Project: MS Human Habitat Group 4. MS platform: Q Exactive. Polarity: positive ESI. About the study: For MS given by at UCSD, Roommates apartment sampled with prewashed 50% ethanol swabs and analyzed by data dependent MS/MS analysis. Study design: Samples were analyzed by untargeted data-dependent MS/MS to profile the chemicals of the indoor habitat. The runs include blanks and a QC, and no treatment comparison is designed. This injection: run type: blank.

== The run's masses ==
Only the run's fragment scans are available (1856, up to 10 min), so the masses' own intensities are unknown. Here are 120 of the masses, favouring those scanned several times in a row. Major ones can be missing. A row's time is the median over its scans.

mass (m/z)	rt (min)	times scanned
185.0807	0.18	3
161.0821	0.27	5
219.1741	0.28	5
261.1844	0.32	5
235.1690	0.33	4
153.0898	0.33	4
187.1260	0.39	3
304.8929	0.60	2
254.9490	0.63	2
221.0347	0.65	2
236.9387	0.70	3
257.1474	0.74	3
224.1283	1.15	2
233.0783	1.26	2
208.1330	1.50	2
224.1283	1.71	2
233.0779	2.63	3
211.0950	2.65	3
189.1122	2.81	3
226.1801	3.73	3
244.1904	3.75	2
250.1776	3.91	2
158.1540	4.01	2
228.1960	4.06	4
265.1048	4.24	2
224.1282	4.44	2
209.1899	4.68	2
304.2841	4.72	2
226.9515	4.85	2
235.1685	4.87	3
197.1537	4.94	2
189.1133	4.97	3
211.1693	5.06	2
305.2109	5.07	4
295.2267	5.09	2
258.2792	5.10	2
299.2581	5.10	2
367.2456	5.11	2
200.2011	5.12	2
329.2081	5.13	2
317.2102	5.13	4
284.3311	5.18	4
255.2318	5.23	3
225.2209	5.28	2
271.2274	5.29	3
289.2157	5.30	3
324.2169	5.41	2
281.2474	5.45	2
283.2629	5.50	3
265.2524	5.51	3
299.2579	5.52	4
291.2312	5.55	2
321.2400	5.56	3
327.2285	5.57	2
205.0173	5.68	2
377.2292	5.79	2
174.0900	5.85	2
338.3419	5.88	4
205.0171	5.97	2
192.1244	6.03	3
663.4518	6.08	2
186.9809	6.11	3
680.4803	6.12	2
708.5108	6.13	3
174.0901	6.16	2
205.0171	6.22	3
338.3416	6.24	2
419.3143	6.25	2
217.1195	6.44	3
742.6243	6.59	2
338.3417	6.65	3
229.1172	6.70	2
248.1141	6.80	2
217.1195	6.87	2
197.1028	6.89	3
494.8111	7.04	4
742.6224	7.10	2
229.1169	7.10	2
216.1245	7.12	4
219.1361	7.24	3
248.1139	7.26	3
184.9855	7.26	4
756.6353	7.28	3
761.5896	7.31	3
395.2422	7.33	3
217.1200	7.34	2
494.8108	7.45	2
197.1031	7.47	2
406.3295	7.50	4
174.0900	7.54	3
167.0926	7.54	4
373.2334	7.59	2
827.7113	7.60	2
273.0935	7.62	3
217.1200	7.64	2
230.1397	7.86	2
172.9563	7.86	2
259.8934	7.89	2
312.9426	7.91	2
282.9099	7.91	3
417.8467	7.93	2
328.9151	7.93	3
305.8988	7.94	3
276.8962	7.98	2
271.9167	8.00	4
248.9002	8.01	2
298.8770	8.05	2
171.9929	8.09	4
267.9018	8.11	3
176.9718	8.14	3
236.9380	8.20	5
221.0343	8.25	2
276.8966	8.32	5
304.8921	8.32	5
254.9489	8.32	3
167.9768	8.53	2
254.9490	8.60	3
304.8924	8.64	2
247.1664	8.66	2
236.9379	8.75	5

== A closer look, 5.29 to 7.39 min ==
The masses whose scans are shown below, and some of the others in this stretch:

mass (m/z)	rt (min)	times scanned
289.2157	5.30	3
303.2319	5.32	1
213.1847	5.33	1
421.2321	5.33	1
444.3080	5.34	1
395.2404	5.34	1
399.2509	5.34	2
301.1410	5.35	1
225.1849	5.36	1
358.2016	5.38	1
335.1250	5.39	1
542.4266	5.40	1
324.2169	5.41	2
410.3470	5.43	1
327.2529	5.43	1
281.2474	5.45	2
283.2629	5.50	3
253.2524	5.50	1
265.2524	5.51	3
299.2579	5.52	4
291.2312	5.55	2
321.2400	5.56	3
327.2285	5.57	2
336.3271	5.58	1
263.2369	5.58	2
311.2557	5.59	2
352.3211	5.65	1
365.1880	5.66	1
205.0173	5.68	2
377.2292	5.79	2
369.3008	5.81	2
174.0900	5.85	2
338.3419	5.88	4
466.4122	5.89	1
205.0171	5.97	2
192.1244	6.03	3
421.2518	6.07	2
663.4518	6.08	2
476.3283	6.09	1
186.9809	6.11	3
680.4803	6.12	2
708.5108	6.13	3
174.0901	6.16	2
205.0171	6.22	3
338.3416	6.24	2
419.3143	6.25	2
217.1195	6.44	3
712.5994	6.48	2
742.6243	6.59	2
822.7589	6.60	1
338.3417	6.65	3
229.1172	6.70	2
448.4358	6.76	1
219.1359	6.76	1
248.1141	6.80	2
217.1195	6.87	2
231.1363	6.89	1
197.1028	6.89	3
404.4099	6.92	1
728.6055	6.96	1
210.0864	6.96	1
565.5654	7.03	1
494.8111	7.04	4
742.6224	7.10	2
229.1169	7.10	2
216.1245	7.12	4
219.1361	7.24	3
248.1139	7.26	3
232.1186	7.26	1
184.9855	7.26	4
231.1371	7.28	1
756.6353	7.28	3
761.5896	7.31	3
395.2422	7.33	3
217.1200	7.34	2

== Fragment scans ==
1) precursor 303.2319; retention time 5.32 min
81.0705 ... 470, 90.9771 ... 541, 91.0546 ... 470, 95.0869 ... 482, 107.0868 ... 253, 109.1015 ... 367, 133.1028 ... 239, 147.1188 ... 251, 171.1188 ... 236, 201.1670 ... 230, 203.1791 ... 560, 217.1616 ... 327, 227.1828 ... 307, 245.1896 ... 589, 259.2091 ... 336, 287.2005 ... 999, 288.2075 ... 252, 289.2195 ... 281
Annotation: Composition C20H31O2+; not identified further.

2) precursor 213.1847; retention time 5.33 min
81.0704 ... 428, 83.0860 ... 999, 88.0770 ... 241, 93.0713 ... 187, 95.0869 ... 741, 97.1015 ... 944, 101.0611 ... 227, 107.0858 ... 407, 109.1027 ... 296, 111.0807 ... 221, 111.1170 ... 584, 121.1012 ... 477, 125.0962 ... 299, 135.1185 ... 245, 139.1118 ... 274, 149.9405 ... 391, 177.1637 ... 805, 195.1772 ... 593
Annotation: Tentatively delta-Tridecalactone, CCCCCCCCC1CCCC(=O)O1 or a related isomer (C13H24O2, [M+H]+). Confidence 0.59. Likely class: Lactones.
Assigned peaks:
- m/z 81.0704 C6H9+
- m/z 83.0860 C6H11+
- m/z 97.1015 C7H13+
- m/z 107.0858 C8H11+
- m/z 111.0807 C7H11O+
- m/z 111.1170 C8H15+
- m/z 125.0962 C8H13O+
- m/z 139.1118 C9H15O+
- m/z 177.1637 C13H21+

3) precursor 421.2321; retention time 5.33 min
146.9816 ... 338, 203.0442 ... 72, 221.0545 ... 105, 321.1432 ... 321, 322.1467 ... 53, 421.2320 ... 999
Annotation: Likely formula C18H39O7P ([M+Na]+, ion C18H39NaO7P+).

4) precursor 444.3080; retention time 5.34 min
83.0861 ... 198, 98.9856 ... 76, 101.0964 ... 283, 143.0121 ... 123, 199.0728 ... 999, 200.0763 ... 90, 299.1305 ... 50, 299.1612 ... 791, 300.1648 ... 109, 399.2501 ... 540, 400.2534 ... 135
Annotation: Likely formula C20H43O7P ([M+NH4]+, ion C20H47NO7P+).

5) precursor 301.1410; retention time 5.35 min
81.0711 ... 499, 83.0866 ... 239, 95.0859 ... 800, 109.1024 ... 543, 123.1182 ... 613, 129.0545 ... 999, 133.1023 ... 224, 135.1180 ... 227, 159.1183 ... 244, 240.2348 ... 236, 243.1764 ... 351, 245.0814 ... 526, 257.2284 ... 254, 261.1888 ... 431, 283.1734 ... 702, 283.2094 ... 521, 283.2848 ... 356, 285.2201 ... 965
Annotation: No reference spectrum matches. Formula: undetermined. Low-mass fragments fit 95.0859 C7H11+.

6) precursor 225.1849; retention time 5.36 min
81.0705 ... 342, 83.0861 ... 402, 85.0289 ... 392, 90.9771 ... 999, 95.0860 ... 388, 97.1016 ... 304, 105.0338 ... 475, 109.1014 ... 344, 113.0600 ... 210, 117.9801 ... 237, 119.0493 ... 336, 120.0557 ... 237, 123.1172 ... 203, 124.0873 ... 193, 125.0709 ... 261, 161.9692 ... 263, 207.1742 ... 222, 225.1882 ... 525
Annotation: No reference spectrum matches. Formula: undetermined. Losses from the precursor: H2O to 207.1742. Low-mass fragments fit 123.1172 C9H15+, 113.0600 C6H9O2+, 109.1014 C8H13+, 97.1016 C7H13+, 95.0860 C7H11+, 85.0289 C4H5O2+, 83.0861 C6H11+, 81.0705 C6H9+.

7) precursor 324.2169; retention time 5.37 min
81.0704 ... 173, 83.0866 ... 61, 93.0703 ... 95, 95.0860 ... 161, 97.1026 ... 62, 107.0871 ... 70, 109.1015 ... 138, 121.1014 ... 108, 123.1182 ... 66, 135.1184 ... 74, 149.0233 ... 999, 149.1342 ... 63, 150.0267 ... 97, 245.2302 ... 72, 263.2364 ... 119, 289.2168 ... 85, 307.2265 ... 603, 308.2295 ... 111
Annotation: Likely formula C18H26O4 ([M+NH4]+, ion C18H30NO4+). This scan alone may not settle the call. Confidence 0.89.
Assigned peaks:
- m/z 81.0704 C6H9+
- m/z 83.0866 C6H11+
- m/z 93.0703 C7H9+
- m/z 95.0860 C7H11+
- m/z 109.1015 C8H13+
- m/z 121.1014 C9H13+
- m/z 149.0233 C8H5O3+

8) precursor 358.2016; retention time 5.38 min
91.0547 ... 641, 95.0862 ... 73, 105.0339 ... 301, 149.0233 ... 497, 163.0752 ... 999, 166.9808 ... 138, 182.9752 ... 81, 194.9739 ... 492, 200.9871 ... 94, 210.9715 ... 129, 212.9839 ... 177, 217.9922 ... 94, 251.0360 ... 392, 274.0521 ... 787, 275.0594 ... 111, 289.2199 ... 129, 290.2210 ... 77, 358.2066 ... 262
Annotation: Ion formula probably C21H28NO4+. Confidence 0.58.
Assigned peaks:
- m/z 91.0547 C7H7+
- m/z 95.0862 C7H11+
- m/z 105.0339 C7H5O+
- m/z 149.0233 C8H5O3+
- m/z 163.0752 C10H11O2+
- m/z 358.2066 precursor

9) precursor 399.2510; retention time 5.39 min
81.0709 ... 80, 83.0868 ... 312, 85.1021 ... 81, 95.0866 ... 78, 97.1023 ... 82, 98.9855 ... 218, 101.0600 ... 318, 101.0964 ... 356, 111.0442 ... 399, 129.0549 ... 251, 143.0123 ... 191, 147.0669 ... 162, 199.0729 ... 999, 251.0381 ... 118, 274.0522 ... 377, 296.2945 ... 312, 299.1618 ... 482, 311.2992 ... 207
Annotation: Elutes with scan 3, and together they fit one molecule, C18H39O7P, as [M+Na]+ there and [M+H]+ here. [M+H]+ of C18H39O7P; best candidate, uncertain: Tri(butoxyethyl)phosphate, CCCCOCCOP(=O)(OCCOCCCC)OCCOCCCC. Confidence 0.58. Likely class: Organic phosphoric acids and derivatives.
Assigned peaks:
- m/z 81.0709 C6H9+
- m/z 85.1021 C6H13+
- m/z 95.0866 C7H11+
- m/z 97.1023 C7H13+
- m/z 98.9855 H4O4P+
- m/z 101.0600 C5H9O2+
- m/z 101.0964 C6H13O+
- m/z 111.0442 C6H7O2+
- m/z 129.0549 C6H9O3+
- m/z 199.0729 C6H16O5P+
- m/z 299.1618 C12H28O6P+
Candidates for C18H39O7P [M+H]+, with the chance of each:
- Tri(butoxyethyl)phosphate, CCCCOCCOP(=O)(OCCOCCCC)OCCOCCCC (62%)
- tris[1-(2-methylpropoxy)ethyl] phosphate, CC(C)COC(C)OP(=O)(OC(C)OCC(C)C)OC(C)OCC(C)C (5%)
- something else (33%)

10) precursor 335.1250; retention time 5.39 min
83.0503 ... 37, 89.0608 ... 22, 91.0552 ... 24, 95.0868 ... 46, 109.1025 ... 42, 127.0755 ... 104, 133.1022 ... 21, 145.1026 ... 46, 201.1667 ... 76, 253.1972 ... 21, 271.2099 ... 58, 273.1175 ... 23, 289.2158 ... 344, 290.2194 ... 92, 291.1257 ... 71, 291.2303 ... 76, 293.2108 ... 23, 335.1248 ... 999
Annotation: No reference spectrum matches. Formula: undetermined. Low-mass fragments fit 133.1022 C10H13+, 127.0755 C7H11O2+, 91.0552 C7H7+.

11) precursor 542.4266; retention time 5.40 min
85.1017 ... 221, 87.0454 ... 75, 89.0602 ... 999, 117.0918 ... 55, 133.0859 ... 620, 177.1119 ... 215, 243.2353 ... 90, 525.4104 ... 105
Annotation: Tentatively CCCCCCCCCCCOCCOCCOCCOCCOCCOCCOCCOCCO or a related isomer (C27H56O9, [M+NH4]+). Confidence 0.52. Likely class: Organooxygen compounds.
Assigned peaks:
- m/z 85.1017 C6H13+
- m/z 89.0602 C4H9O2+
- m/z 117.0918 C6H13O2+
- m/z 133.0859 C6H13O3+
- m/z 177.1119 C8H17O4+
Candidates for C27H56O9 [M+NH4]+, with the chance of each:
- CCCCCCCCCCCOCCOCCOCCOCCOCCOCCOCCOCCO (42%)
- something else (58%)

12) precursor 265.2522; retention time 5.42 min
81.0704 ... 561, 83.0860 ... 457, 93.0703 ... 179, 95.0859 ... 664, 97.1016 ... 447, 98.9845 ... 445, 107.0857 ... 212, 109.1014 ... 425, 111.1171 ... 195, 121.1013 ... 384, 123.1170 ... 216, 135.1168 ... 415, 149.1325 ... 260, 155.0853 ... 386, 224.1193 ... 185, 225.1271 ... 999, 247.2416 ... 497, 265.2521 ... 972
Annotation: Composition C18H33O+; not identified further. Confidence 1.00.
Assigned peaks:
- m/z 81.0704 C6H9+
- m/z 83.0860 C6H11+
- m/z 93.0703 C7H9+
- m/z 95.0859 C7H11+
- m/z 97.1016 C7H13+
- m/z 107.0857 C8H11+
- m/z 109.1014 C8H13+
- m/z 111.1171 C8H15+
- m/z 121.1013 C9H13+
- m/z 123.1170 C9H15+
- m/z 135.1168 C10H15+
- m/z 149.1325 C11H17+
- m/z 265.2521 precursor

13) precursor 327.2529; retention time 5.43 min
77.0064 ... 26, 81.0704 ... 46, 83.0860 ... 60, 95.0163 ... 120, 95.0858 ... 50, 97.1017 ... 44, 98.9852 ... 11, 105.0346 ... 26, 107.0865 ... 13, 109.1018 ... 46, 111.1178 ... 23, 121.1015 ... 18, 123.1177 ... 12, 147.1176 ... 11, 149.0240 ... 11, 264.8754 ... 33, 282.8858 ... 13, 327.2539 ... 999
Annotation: Ion formula probably C19H35O4+. Confidence 0.79.
Assigned peaks:
- m/z 81.0704 C6H9+
- m/z 83.0860 C6H11+
- m/z 95.0858 C7H11+
- m/z 97.1017 C7H13+
- m/z 105.0346 C7H5O+
- m/z 107.0865 C8H11+
- m/z 109.1018 C8H13+
- m/z 111.1178 C8H15+
- m/z 121.1015 C9H13+
- m/z 123.1177 C9H15+
- m/z 147.1176 C11H15+
- m/z 327.2539 precursor

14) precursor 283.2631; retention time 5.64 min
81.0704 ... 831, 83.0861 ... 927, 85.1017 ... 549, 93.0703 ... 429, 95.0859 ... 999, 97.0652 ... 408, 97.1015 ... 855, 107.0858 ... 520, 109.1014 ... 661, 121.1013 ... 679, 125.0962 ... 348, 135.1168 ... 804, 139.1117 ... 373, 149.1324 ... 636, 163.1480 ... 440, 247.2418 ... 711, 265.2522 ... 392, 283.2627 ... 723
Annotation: [M+H]+ of C18H34O2. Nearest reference: FA 18:1; the fit is partial. (fatty acid).
Assigned peaks:
- m/z 81.0704 C6H9+
- m/z 83.0861 C6H11+
- m/z 85.1017 C6H13+
- m/z 93.0703 C7H9+
- m/z 95.0859 C7H11+
- m/z 97.0652 C6H9O+
- m/z 97.1015 C7H13+
- m/z 107.0858 C8H11+
- m/z 109.1014 C8H13+
- m/z 121.1013 C9H13+
- m/z 125.0962 C8H13O+
- m/z 135.1168 C10H15+
- m/z 139.1117 C9H15O+
- m/z 149.1324 C11H17+
- m/z 247.2418 C18H31+
- m/z 283.2627 precursor

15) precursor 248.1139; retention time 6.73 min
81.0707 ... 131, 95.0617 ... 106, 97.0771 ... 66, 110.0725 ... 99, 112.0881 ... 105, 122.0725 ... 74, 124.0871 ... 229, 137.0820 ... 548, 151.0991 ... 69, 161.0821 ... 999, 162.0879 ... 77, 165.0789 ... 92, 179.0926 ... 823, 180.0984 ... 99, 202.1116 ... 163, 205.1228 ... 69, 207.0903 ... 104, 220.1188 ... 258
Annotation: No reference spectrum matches. Formula candidates: C11H14N5O2+, score 0.89. Top candidate: [M+H]+ of C11H13N5O2. If C11H14N5O2+: fragments: 179.0926 C8H11N4O+, 161.0821 C8H9N4+, 151.0991 C7H11N4+, 137.0820 C6H9N4+, 124.0871 C6H10N3+, 122.0725 C6H8N3+, 112.0881 C5H10N3+, 110.0725 C5H8N3+, 97.0771 C5H9N2+, 81.0707 C6H9+. Losses from the precursor: CO to 220.1188.

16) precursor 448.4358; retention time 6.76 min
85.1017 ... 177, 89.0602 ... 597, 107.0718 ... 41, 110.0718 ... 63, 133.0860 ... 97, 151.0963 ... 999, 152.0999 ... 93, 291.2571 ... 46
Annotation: Likely formula C26H54O4 ([M+NH4]+, ion C26H58NO4+). Confidence 0.90. Likely class: Organooxygen compounds.
Assigned peaks:
- m/z 85.1017 C6H13+
- m/z 151.0963 C6H15O4+

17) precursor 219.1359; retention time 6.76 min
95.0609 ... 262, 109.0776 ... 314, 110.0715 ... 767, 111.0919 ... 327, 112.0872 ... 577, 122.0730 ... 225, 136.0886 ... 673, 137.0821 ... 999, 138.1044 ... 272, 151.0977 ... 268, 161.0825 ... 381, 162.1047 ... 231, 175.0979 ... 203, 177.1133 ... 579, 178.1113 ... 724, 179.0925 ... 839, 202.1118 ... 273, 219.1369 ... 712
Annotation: Ion formula probably C10H15N6+. This ion alone may not settle the call.

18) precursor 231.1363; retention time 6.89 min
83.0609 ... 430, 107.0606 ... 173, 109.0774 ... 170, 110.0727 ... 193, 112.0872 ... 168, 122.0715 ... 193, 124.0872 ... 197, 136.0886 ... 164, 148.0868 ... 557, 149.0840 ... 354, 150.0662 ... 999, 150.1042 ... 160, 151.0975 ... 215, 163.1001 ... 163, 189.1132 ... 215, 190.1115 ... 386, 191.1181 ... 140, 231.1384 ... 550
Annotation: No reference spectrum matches. Formula: undetermined. Low-mass fragments fit 148.0868 C8H10N3+, 124.0872 C6H10N3+, 122.0715 C6H8N3+, 112.0872 C5H10N3+, 83.0609 C4H7N2+.

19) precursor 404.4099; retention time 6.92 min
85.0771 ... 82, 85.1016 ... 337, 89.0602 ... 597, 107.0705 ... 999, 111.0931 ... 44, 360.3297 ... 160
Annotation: Likely formula C24H50O3 ([M+NH4]+, ion C24H54NO3+). Confidence 0.82.
Assigned peaks:
- m/z 85.1016 C6H13+
- m/z 107.0705 C4H11O3+
Candidates for C24H50O3 [M+NH4]+, with the chance of each:
- 2-(2-icosoxyethoxy)ethanol, CCCCCCCCCCCCCCCCCCCCOCCOCCO (43%)
- 1-[2-(2-decoxyethoxy)ethoxy]decane, CCCCCCCCCCOCCOCCOCCCCCCCCCC (10%)
- CC(C)CCCC(C)CCOCCOCCOCCC(C)CCCC(C)C (3%)
- something else (44%)

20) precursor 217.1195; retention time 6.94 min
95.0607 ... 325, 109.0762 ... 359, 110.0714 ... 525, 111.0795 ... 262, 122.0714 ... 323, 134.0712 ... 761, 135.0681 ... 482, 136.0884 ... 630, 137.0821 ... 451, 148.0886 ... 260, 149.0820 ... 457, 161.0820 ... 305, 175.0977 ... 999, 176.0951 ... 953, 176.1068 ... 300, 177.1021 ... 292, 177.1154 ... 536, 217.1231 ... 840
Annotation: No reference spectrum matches. Formula: undetermined. Low-mass fragments fit 134.0712 C7H8N3+, 122.0714 C6H8N3+, 110.0714 C5H8N3+, 109.0762 C6H9N2+, 95.0607 C5H7N2+. Possible markers: 110.0714 (histidine immonium).

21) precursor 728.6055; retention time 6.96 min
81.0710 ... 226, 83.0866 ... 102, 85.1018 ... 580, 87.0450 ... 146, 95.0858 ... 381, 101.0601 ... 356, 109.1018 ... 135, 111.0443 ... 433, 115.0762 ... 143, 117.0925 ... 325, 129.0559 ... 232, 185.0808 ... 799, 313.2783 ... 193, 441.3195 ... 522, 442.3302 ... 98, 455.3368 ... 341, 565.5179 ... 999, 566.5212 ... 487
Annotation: Composition C42H82NO8+; not identified further. Confidence 1.00. Likely class: Glycerolipids.
Assigned peaks:
- m/z 81.0710 C6H9+
- m/z 83.0866 C6H11+
- m/z 85.1018 C6H13+
- m/z 87.0450 C4H7O2+
- m/z 95.0858 C7H11+
- m/z 101.0601 C5H9O2+
- m/z 109.1018 C8H13+
- m/z 111.0443 C6H7O2+
- m/z 115.0762 C6H11O2+
- m/z 129.0559 C6H9O3+
- m/z 185.0808 C9H13O4+
- m/z 313.2783 C22H35N+•
- m/z 455.3368 C26H47O6+

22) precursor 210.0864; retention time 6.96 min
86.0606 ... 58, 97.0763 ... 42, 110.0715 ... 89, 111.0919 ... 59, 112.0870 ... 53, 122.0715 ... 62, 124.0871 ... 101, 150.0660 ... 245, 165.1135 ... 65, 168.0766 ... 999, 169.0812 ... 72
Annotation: Ion formula probably C9H12N3O3+. Confidence 0.85.
Assigned peaks:
- m/z 86.0606 C4H8NO+
- m/z 97.0763 C5H9N2+
- m/z 110.0715 C5H8N3+
- m/z 111.0919 C6H11N2+
- m/z 112.0870 C5H10N3+
- m/z 122.0715 C6H8N3+
- m/z 124.0871 C6H10N3+
- m/z 150.0660 C7H8N3O+
- m/z 168.0766 C7H10N3O2+

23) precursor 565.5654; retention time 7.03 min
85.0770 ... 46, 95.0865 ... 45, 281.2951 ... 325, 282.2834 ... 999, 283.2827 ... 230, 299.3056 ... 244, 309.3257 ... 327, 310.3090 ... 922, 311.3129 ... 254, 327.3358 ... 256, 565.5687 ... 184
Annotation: Ion formula probably C36H73N2O2+. The call may need more than this one scan.

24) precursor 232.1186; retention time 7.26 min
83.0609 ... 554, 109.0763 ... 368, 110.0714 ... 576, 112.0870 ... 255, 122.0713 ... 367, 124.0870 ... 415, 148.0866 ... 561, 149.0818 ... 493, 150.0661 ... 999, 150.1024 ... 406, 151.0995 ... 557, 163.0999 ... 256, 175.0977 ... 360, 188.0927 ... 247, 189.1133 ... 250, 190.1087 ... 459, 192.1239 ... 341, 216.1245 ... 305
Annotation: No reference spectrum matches. Formula: undetermined. Losses from the precursor: C2H2O to 190.1087, HNCO to 189.1133. Low-mass fragments fit 150.1024 C8H12N3+, 124.0870 C6H10N3+, 122.0713 C6H8N3+, 112.0870 C5H10N3+, 110.0714 C5H8N3+, 109.0763 C6H9N2+, 83.0609 C4H7N2+. Possible markers: 110.0714 (histidine immonium).

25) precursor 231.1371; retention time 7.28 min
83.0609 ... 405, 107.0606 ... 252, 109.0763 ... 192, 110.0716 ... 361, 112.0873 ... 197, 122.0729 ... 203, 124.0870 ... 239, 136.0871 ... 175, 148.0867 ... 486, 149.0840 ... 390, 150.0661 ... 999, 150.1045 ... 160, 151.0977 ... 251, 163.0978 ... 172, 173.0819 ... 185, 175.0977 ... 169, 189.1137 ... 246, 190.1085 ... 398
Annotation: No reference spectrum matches. Formula: undetermined. Low-mass fragments fit 136.0871 C7H10N3+, 124.0870 C6H10N3+, 112.0873 C5H10N3+, 110.0716 C5H8N3+, 109.0763 C6H9N2+, 83.0609 C4H7N2+. Possible markers: 110.0716 (histidine immonium).

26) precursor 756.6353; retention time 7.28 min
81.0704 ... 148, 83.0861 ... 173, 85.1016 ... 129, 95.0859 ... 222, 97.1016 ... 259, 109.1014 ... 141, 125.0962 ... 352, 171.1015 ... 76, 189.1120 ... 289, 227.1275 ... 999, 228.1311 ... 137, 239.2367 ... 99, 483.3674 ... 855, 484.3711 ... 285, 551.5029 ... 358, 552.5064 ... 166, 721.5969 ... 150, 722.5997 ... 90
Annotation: Ion formula probably C44H86NO8+.
Assigned peaks:
- m/z 81.0704 C6H9+
- m/z 83.0861 C6H11+
- m/z 85.1016 C6H13+
- m/z 95.0859 C7H11+
- m/z 97.1016 C7H13+
- m/z 109.1014 C8H13+
- m/z 125.0962 C8H13O+
- m/z 171.1015 C9H15O3+
- m/z 189.1120 C9H17O4+
- m/z 227.1275 C12H19O4+
- m/z 239.2367 C16H31O+
- m/z 483.3674 C28H51O6+
- m/z 551.5029 C35H67O4+
- m/z 721.5969 C44H81O7+

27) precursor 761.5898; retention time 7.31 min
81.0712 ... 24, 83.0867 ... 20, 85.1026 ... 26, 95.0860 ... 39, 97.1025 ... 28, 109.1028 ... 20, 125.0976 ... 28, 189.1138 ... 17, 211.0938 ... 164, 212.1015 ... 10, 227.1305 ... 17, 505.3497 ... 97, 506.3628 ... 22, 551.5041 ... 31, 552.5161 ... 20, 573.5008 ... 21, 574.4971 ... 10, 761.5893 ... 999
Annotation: Ion formula probably C44H82NaO8+.
Assigned peaks:
- m/z 83.0867 C6H11+
- m/z 95.0860 C7H11+
- m/z 211.0938 C9H16NaO4+
- m/z 505.3497 C28H50NaO6+
- m/z 761.5893 precursor

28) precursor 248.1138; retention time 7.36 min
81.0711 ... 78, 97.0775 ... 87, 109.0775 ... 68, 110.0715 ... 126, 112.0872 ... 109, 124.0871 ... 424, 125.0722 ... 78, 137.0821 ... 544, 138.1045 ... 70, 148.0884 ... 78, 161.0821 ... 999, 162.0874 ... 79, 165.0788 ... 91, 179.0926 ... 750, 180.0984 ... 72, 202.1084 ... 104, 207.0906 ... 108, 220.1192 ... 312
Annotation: Ion formula probably C11H14N5O2+. Confidence 0.61.
Assigned peaks:
- m/z 81.0711 C6H9+
- m/z 110.0715 C5H8N3+
- m/z 112.0872 C5H10N3+
- m/z 124.0871 C6H10N3+
- m/z 125.0722 C6H9N2O+
- m/z 137.0821 C6H9N4+
- m/z 161.0821 C8H9N4+
- m/z 179.0926 C8H11N4O+
- m/z 202.1084 C10H12N5+
- m/z 220.1192 C10H14N5O+

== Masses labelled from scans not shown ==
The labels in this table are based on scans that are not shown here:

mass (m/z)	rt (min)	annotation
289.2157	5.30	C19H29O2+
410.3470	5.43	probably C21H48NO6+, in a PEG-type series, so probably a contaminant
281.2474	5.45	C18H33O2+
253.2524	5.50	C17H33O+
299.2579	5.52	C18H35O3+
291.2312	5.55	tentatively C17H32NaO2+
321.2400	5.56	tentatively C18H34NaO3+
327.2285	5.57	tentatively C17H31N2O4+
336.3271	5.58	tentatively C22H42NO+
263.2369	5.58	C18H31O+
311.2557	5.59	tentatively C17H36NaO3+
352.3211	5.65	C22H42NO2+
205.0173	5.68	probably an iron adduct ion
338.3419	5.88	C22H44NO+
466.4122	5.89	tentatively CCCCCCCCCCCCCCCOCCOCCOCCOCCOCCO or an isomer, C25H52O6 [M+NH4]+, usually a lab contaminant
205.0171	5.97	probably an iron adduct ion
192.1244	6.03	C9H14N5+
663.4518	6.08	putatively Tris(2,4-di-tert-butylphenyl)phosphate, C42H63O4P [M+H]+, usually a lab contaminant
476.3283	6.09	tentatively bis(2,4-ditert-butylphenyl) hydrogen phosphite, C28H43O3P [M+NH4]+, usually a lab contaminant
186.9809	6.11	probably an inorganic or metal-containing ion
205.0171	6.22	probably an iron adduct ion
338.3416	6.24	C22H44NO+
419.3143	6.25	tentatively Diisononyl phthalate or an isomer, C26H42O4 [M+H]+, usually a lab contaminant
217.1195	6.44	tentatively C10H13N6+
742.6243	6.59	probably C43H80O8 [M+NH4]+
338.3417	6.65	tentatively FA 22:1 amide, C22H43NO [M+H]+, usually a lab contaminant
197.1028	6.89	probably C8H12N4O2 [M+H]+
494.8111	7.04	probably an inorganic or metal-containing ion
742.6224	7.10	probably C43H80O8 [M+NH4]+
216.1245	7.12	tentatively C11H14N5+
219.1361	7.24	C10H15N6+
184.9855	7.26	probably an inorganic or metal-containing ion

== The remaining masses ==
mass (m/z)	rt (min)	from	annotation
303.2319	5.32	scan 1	probably C20H31O2+
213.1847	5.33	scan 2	tentatively delta-Tridecalactone or an isomer, C13H24O2 [M+H]+
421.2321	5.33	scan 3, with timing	probably [M+Na]+ of the molecule that gives 399.2509 (tentatively Tri(butoxyethyl)phosphate), usually a lab contaminant
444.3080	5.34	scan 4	probably C20H43O7P [M+NH4]+
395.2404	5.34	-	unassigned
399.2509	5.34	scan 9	tentatively Tri(butoxyethyl)phosphate, C18H39O7P [M+H]+, usually a lab contaminant
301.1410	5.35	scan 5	unassigned
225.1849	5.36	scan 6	unassigned
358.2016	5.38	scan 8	tentatively C21H28NO4+
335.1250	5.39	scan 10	unassigned
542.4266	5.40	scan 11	tentatively CCCCCCCCCCCOCCOCCOCCOCCOCCOCCOCCOCCO or an isomer, C27H56O9 [M+NH4]+, usually a lab contaminant
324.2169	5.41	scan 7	probably C18H26O4 [M+NH4]+
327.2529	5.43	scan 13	tentatively C19H35O4+
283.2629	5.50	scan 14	tentatively FA 18:1 or an isomer, C18H34O2 [M+H]+
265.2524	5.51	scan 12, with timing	probably [M+H-H2O]+ of the molecule that gives 283.2629 (tentatively FA 18:1 or an isomer)
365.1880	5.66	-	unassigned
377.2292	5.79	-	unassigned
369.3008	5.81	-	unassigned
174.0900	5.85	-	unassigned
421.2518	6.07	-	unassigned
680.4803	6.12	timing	probably [M+NH4]+ of the molecule that gives 663.4518 (putatively Tris(2,4-di-tert-butylphenyl)phosphate), usually a lab contaminant
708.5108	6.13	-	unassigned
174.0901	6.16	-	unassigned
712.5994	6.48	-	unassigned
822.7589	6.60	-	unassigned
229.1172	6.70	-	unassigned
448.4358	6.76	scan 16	probably C26H54O4 [M+NH4]+, in a PEG-type series, so probably a contaminant
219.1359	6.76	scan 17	tentatively C10H15N6+
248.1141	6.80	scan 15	unassigned
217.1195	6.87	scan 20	unassigned
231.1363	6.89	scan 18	unassigned
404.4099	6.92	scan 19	probably C24H50O3 [M+NH4]+, in a PEG-type series, so probably a contaminant
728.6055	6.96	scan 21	C42H82NO8+
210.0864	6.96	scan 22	tentatively C9H12N3O3+
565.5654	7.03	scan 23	tentatively C36H73N2O2+
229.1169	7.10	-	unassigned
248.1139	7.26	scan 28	tentatively C11H14N5O2+
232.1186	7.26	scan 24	unassigned
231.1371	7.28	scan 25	unassigned
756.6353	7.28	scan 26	tentatively C44H86NO8+
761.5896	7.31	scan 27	tentatively C44H82NaO8+
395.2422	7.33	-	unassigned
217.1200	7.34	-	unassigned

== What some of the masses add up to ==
- At 5.34 min, 2 masses probably come from one molecule, tentatively Tri(butoxyethyl)phosphate (C18H39O7P), usually a lab contaminant: 399.2509 [M+H]+ and 421.2321 [M+Na]+.
- At 5.50 min, 2 masses probably come from one molecule, tentatively FA 18:1 or an isomer (C18H34O2): 283.2629 [M+H]+ and 265.2524 [M+H-H2O]+.
- At 6.08 min, 2 masses probably come from one molecule, putatively Tris(2,4-di-tert-butylphenyl)phosphate (C42H63O4P), usually a lab contaminant: 663.4518 [M+H]+ and 680.4803 [M+NH4]+.